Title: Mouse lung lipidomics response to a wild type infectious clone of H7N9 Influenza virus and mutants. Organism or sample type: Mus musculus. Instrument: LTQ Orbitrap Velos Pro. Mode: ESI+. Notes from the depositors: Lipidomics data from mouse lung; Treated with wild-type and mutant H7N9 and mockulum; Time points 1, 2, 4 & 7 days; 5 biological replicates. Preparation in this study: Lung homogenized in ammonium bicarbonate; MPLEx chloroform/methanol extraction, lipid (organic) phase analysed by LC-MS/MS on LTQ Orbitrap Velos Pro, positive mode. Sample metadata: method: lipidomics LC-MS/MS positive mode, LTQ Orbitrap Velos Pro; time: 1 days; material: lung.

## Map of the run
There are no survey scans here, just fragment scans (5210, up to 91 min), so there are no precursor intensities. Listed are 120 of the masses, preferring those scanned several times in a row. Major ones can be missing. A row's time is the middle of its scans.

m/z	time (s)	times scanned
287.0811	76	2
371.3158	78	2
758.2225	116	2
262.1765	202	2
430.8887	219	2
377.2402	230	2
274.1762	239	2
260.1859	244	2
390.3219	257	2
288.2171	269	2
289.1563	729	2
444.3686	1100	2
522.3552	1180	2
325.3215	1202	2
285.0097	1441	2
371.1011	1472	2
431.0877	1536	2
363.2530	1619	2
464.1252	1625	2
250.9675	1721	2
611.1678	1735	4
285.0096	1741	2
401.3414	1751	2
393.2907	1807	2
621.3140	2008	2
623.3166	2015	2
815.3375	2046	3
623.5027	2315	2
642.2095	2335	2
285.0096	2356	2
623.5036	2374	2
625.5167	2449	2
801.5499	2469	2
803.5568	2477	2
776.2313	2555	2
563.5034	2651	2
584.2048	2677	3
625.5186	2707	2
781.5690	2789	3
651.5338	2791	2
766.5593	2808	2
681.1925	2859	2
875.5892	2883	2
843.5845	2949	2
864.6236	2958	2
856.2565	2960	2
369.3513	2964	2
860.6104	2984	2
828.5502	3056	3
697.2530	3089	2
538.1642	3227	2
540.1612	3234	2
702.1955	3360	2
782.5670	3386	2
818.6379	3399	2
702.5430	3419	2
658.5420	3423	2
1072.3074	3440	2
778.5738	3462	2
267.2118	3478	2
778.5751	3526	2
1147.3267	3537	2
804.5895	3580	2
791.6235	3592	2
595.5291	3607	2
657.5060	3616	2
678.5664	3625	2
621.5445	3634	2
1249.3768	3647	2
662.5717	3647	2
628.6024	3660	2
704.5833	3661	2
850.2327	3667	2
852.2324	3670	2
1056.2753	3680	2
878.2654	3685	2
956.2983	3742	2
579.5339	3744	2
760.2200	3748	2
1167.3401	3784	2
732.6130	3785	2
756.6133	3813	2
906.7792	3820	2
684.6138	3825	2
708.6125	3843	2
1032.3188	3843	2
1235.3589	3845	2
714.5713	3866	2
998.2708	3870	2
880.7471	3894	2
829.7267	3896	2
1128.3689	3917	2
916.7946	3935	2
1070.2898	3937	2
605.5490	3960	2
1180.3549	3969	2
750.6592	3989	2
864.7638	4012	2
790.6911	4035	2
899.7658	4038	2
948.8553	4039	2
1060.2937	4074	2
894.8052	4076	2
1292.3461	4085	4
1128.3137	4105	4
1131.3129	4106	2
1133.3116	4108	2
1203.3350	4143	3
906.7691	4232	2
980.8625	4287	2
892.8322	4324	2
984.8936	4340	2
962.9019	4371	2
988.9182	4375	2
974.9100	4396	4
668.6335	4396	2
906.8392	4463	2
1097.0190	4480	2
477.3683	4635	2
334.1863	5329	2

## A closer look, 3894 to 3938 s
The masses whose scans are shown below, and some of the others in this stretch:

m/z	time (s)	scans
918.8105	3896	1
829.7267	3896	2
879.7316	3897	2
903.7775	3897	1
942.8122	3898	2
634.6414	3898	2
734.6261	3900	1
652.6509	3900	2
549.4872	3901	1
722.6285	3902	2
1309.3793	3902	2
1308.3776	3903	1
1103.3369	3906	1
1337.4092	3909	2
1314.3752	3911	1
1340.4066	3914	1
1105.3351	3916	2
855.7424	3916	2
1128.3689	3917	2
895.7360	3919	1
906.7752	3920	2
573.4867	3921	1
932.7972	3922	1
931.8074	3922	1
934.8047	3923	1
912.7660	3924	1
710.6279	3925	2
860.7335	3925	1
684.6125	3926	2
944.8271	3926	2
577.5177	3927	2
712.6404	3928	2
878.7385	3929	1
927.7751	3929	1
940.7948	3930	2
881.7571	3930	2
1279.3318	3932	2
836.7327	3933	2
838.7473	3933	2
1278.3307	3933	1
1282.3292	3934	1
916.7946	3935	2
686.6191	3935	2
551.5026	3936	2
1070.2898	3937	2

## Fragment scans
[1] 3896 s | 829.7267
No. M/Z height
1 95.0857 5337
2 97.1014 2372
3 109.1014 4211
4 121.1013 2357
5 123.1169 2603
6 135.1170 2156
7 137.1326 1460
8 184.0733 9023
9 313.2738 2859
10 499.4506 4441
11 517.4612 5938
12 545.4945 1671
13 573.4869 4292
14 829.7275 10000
Low-mass fragments fit 137.1326 C10H17+, 135.1170 C10H15+, 123.1169 C9H15+, 121.1013 C9H13+, 109.1014 C8H13+, 97.1014 C7H13+, 95.0857 C7H11+.

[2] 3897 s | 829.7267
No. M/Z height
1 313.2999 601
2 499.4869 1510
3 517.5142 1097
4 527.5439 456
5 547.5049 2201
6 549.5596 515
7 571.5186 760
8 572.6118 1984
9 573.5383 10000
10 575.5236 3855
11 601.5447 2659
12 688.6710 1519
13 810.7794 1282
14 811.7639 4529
Composition C53H97O6+; not identified further. A better scan would help confirm this. Some main peaks are unassigned, so the spectrum may be mixed.

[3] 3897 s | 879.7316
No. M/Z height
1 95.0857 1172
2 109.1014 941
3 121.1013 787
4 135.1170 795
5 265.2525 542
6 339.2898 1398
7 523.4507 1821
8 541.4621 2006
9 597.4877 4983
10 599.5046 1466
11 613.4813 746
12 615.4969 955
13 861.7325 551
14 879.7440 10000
Low-mass fragments fit 135.1170 C10H15+, 121.1013 C9H13+, 109.1014 C8H13+, 95.0857 C7H11+.

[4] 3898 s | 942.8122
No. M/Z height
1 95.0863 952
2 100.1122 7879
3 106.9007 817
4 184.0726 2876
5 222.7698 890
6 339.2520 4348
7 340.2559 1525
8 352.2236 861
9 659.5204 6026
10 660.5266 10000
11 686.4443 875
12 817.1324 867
Low-mass fragments fit 100.1122 C6H14N+, 95.0863 C7H11+.

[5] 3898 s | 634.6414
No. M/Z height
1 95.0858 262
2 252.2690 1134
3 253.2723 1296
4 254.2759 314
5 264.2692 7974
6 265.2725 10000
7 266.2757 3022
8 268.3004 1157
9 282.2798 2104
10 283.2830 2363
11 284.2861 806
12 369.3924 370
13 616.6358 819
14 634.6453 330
Tentative composition C42H82NO2+. The selected precursor is its M+2 isotope peak.

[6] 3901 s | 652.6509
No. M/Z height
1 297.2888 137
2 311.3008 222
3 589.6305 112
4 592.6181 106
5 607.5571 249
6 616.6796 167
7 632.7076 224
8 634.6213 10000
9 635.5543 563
Reads as inorganic or metal-containing ion.

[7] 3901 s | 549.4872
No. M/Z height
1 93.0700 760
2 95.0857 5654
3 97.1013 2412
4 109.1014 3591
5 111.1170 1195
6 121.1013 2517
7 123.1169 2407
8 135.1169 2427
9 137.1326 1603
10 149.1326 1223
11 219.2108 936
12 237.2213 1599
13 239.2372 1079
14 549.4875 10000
Composition C35H65O4+; not identified further. Class: Glycerolipids.
Fragment ions: m/z 93.0700 C7H9+; m/z 95.0857 C7H11+; m/z 97.1013 C7H13+; m/z 109.1014 C8H13+; m/z 111.1170 C8H15+; m/z 121.1013 C9H13+; m/z 123.1169 C9H15+; m/z 135.1169 C10H15+; m/z 137.1326 C10H17+; m/z 149.1326 C11H17+; m/z 219.2108 C16H27+; m/z 237.2213 C16H29O+; m/z 239.2372 C16H31O+; m/z 549.4875 C35H65O4+ precursor

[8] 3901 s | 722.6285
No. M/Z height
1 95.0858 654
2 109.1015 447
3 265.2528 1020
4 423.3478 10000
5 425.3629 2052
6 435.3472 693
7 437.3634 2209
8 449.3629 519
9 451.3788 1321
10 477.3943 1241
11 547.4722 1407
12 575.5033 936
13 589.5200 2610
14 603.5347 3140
Level 3: TG 41:2 | C44H80O6 | [M+NH4]+. Only the total of carbons and double bonds is known.
Fragment ions: m/z 95.0858 C7H11+; m/z 109.1015 C8H13+; m/z 265.2528 C18H33O+; m/z 423.3478 C26H47O4+; m/z 425.3629 C26H49O4+; m/z 435.3472 C27H47O4+; m/z 437.3634 C27H49O4+; m/z 449.3629 C28H49O4+; m/z 451.3788 C28H51O4+; m/z 477.3943 C30H53O4+; m/z 547.4722 C35H63O4+; m/z 575.5033 C37H67O4+; m/z 589.5200 C38H69O4+; m/z 603.5347 C39H71O4+

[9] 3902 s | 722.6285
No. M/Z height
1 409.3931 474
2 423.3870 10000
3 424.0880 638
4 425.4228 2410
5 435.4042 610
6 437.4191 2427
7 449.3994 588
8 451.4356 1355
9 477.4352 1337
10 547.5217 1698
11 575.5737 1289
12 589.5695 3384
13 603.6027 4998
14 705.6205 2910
Composition C44H84NO6+; not identified further. A better scan would help confirm this.

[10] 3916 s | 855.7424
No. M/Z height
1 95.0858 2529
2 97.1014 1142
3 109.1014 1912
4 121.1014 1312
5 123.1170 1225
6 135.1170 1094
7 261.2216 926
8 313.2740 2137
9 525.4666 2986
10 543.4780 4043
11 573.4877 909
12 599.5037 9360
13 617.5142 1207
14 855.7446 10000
Ion C55H99O6+, likely [M+H]+ of C55H98O6; structure open. Class: Glycerolipids.
Fragment ions: m/z 95.0858 C7H11+; m/z 97.1014 C7H13+; m/z 109.1014 C8H13+; m/z 121.1014 C9H13+; m/z 123.1170 C9H15+; m/z 135.1170 C10H15+; m/z 261.2216 C18H29O+; m/z 313.2740 C19H37O3+; m/z 525.4666 C36H61O2+; m/z 543.4780 C36H63O3+; m/z 573.4877 C37H65O4+; m/z 599.5037 C39H67O4+; m/z 617.5142 C39H69O5+; m/z 855.7446 C55H99O6+ precursor

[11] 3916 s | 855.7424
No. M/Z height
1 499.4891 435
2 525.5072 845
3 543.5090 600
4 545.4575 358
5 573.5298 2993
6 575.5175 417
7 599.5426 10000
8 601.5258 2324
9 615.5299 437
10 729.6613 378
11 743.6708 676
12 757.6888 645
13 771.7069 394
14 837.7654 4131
Tentative composition C55H99O6+.
Fragment ions: m/z 499.4891 C35H63O+; m/z 599.5426 C40H71O3+; m/z 743.6708 C52H87O2+; m/z 757.6888 C53H89O2+

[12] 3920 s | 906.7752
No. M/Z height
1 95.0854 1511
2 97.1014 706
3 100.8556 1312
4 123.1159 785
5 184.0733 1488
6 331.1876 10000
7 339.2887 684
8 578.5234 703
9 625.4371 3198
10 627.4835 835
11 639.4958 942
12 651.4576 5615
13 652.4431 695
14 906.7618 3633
Low-mass fragments fit 97.1014 C7H13+, 95.0854 C7H11+.

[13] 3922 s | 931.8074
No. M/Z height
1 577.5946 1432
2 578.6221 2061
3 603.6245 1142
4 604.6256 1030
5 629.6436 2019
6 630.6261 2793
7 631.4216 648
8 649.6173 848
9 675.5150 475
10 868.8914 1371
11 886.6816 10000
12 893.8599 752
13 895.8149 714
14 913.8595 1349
Tentative composition C57H107N2O7+. This ion alone may not settle the call.

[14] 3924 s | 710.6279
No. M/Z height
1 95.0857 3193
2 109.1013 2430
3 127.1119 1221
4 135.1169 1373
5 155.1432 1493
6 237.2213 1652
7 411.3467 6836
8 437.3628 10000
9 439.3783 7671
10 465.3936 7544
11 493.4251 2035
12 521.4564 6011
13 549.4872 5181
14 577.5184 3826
Lipid: TG 40:1 (C43H80O6, [M+NH4]+).
Fragment ions: m/z 95.0857 C7H11+; m/z 109.1013 C8H13+; m/z 127.1119 C8H15O+; m/z 135.1169 C10H15+; m/z 155.1432 C10H19O+; m/z 237.2213 C16H29O+; m/z 411.3467 C25H47O4+; m/z 437.3628 C27H49O4+; m/z 439.3783 C27H51O4+; m/z 465.3936 C29H53O4+; m/z 493.4251 C31H57O4+; m/z 521.4564 C33H61O4+; m/z 549.4872 C35H65O4+; m/z 577.5184 C37H69O4+

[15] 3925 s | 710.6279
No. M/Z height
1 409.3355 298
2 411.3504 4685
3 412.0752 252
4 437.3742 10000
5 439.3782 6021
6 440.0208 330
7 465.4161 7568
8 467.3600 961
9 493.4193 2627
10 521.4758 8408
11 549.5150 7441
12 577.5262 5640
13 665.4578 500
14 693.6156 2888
Tentative composition C43H84NO6+.

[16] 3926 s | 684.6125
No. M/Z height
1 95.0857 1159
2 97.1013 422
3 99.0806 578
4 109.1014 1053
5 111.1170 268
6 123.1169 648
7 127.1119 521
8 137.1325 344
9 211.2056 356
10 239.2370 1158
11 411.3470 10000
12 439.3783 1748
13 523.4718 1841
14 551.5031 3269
[M+NH4]+ of TG 38:0, C41H78O6 (rule-based lipid annotation). Only the total of carbons and double bonds is known.
Fragment ions: m/z 95.0857 C7H11+; m/z 97.1013 C7H13+; m/z 99.0806 C6H11O+; m/z 109.1014 C8H13+; m/z 123.1169 C9H15+; m/z 127.1119 C8H15O+; m/z 239.2370 C16H31O+; m/z 411.3470 C25H47O4+; m/z 439.3783 C27H51O4+; m/z 523.4718 C33H63O4+; m/z 551.5031 C35H67O4+

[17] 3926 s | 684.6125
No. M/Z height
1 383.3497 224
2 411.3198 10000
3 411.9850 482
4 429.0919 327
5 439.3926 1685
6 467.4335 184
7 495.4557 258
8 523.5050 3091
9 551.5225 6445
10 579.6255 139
Composition C41H82NO6+; not identified further. A better scan would help confirm this. Some main peaks are unassigned, so the spectrum may be mixed.

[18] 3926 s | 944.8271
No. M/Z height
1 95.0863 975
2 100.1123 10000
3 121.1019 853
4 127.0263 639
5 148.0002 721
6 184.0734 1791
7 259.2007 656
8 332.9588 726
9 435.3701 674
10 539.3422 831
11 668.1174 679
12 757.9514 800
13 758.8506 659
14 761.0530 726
Low-mass fragments fit 121.1019 C9H13+, 100.1123 C6H14N+, 95.0863 C7H11+.

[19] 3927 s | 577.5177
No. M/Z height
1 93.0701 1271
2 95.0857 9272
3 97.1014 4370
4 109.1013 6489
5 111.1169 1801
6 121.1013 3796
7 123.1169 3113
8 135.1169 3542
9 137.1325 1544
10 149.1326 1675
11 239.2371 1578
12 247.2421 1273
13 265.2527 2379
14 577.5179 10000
Composition C37H69O4+; not identified further. Class: Glycerolipids.
Fragment ions: m/z 93.0701 C7H9+; m/z 95.0857 C7H11+; m/z 97.1014 C7H13+; m/z 109.1013 C8H13+; m/z 111.1169 C8H15+; m/z 121.1013 C9H13+; m/z 123.1169 C9H15+; m/z 135.1169 C10H15+; m/z 137.1325 C10H17+; m/z 149.1326 C11H17+; m/z 239.2371 C16H31O+; m/z 247.2421 C18H31+; m/z 265.2527 C18H33O+; m/z 577.5179 C37H69O4+ precursor

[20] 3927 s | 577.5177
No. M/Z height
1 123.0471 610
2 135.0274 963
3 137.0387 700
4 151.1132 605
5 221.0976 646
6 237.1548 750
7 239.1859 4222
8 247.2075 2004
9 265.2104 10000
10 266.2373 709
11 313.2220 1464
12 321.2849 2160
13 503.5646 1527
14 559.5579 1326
Composition C37H69O4+; not identified further. A better scan would help confirm this.

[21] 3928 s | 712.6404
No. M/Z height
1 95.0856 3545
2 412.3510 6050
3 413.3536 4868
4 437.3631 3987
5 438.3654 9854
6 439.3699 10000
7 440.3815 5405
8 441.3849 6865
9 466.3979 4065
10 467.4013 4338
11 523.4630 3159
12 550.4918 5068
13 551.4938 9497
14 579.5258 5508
Tentative composition C43H86NO6+. A better scan would help confirm this.

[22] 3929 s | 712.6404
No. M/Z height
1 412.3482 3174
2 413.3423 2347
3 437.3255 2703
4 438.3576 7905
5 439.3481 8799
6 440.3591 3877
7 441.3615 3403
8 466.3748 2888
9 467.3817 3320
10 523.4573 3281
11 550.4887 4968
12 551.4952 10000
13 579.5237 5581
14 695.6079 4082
Tentative composition C43H86NO6+. A better scan would help confirm this. Some main peaks are unassigned, so the spectrum may be mixed.

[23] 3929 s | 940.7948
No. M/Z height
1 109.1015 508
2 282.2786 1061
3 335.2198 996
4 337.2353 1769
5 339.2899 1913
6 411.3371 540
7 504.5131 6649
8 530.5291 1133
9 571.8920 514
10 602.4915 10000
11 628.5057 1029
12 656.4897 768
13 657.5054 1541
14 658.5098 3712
Tentative composition C59H106NO7+.
Fragment ions: m/z 109.1015 C8H13+; m/z 282.2786 C18H36NO+; m/z 339.2899 C21H39O3+; m/z 504.5131 C34H66NO+; m/z 530.5291 C36H68NO+; m/z 602.4915 C38H66O5+•; m/z 628.5057 C40H68O5+•; m/z 656.4897 C40H66NO6+

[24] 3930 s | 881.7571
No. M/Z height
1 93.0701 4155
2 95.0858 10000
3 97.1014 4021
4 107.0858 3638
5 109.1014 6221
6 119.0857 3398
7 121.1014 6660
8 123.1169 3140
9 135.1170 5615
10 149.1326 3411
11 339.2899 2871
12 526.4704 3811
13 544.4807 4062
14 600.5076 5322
Ion C57H101O6+, likely [M+H]+ of C57H100O6; structure open. Class: Glycerolipids. A better scan would help confirm this.
Fragment ions: m/z 93.0701 C7H9+; m/z 95.0858 C7H11+; m/z 97.1014 C7H13+; m/z 107.0858 C8H11+; m/z 109.1014 C8H13+; m/z 119.0857 C9H11+; m/z 121.1014 C9H13+; m/z 123.1169 C9H15+; m/z 135.1170 C10H15+; m/z 149.1326 C11H17+; m/z 339.2899 C21H39O3+

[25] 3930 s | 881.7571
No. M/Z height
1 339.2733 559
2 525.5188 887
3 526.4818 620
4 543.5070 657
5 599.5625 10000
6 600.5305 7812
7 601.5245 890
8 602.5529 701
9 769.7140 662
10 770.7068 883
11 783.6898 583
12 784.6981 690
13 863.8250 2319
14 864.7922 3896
Tentative composition C57H101O6+.
Fragment ions: m/z 599.5625 C37H75O5+; m/z 783.6898 C51H91O5+ (C6H10O lost)

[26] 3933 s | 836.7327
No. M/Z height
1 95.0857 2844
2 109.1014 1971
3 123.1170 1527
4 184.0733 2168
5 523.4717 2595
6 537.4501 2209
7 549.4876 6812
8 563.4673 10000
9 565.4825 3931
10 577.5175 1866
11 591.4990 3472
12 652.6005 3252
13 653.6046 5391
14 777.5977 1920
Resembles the [M+NH4]+ spectrum of TG 47:1 (m/z 808.7389); the precursor differs by +CO. Ion C51H98NO7+, neutral C51H94O7. The link is tentative.
Fragment ions: m/z 95.0857 C7H11+; m/z 109.1014 C8H13+; m/z 123.1170 C9H15+; m/z 523.4717 C33H63O4+; m/z 537.4501 C33H61O5+; m/z 549.4876 C35H65O4+; m/z 563.4673 C35H63O5+; m/z 565.4825 C35H65O5+; m/z 577.5175 C37H69O4+; m/z 591.4990 C37H67O5+

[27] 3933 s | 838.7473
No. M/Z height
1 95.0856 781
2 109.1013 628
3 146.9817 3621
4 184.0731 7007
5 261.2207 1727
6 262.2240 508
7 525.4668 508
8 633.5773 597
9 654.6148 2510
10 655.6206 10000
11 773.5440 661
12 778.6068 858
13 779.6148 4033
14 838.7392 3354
Low-mass fragments fit 109.1013 C8H13+, 95.0856 C7H11+.

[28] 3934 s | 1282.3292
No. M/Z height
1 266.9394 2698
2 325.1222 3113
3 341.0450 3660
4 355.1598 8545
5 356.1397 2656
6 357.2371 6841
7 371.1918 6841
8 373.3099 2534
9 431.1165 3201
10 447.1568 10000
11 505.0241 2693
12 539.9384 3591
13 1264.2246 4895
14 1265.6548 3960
Tentative composition C63H58Cl2N9O17+.

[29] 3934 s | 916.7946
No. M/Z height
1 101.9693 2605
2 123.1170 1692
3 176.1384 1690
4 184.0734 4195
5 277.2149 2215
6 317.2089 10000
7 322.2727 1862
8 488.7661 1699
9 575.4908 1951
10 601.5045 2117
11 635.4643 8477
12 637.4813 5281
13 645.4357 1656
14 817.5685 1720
Low-mass fragments fit 123.1170 C9H15+.

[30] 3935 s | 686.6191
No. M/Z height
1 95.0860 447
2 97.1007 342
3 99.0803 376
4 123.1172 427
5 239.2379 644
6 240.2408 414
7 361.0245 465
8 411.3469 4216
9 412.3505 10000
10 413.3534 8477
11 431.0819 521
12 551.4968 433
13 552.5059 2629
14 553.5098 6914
Tentative composition C41H82NO6+. The selected precursor is its M+2 isotope peak.

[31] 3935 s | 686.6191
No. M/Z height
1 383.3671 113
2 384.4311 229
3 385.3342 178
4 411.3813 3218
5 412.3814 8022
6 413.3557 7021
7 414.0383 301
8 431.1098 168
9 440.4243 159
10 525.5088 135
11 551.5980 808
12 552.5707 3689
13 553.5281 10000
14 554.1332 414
Tentative composition C41H82NO6+. The selected precursor is its M+2 isotope peak.

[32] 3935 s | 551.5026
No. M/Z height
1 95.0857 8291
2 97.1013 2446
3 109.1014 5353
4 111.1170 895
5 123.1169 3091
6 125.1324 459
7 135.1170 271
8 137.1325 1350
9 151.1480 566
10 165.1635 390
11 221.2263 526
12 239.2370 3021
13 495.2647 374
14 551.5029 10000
Composition C35H67O4+; not identified further. Class: Glycerolipids.
Fragment ions: m/z 95.0857 C7H11+; m/z 97.1013 C7H13+; m/z 109.1014 C8H13+; m/z 111.1170 C8H15+; m/z 123.1169 C9H15+; m/z 125.1324 C9H17+; m/z 137.1325 C10H17+; m/z 151.1480 C11H19+; m/z 165.1635 C12H21+; m/z 221.2263 C16H29+; m/z 239.2370 C16H31O+; m/z 551.5029 C35H67O4+ precursor

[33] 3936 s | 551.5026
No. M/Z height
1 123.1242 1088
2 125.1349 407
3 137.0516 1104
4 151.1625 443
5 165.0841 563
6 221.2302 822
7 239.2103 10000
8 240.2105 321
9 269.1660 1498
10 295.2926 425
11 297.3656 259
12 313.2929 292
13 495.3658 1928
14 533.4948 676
Composition C35H67O4+; not identified further. A better scan would help confirm this.

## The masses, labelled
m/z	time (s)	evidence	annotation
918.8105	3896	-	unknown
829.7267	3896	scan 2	probably C53H97O6+ (the spectrum may be mixed)
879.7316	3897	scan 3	unknown
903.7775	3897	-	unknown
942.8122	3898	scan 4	unknown
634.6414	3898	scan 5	perhaps an isotope peak of C42H82NO2+
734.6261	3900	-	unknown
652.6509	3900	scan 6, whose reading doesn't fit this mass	unknown
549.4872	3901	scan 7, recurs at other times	C35H65O4+ (perhaps background, or a peak's tail)
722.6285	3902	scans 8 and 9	TG 41:2, C44H80O6 [M+NH4]+
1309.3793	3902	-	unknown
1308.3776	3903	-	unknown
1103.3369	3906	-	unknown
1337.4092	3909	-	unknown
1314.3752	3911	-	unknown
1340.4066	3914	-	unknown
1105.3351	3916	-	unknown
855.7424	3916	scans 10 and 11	probably C55H98O6 [M+H]+
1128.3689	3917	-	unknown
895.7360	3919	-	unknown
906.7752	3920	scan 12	unknown
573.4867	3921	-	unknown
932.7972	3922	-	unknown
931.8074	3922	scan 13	tentatively C57H107N2O7+
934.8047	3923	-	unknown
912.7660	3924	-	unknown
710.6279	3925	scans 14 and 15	TG 40:1, C43H80O6 [M+NH4]+
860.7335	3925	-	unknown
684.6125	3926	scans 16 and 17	TG 38:0, C41H78O6 [M+NH4]+
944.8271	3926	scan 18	unknown
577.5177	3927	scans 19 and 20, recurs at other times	C37H69O4+ (perhaps background, or a peak's tail)
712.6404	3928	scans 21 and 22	tentatively C43H86NO6+
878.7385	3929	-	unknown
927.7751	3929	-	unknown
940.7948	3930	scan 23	tentatively C59H106NO7+
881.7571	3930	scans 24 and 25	probably C57H100O6 [M+H]+
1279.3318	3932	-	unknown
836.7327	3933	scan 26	probably C51H94O7 [M+NH4]+
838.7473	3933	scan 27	unknown
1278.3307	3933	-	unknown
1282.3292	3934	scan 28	tentatively C63H58Cl2N9O17+
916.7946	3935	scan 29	unknown
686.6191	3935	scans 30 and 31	perhaps an isotope peak of C41H82NO6+
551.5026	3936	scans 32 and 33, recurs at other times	C35H67O4+ (perhaps background, or a peak's tail)
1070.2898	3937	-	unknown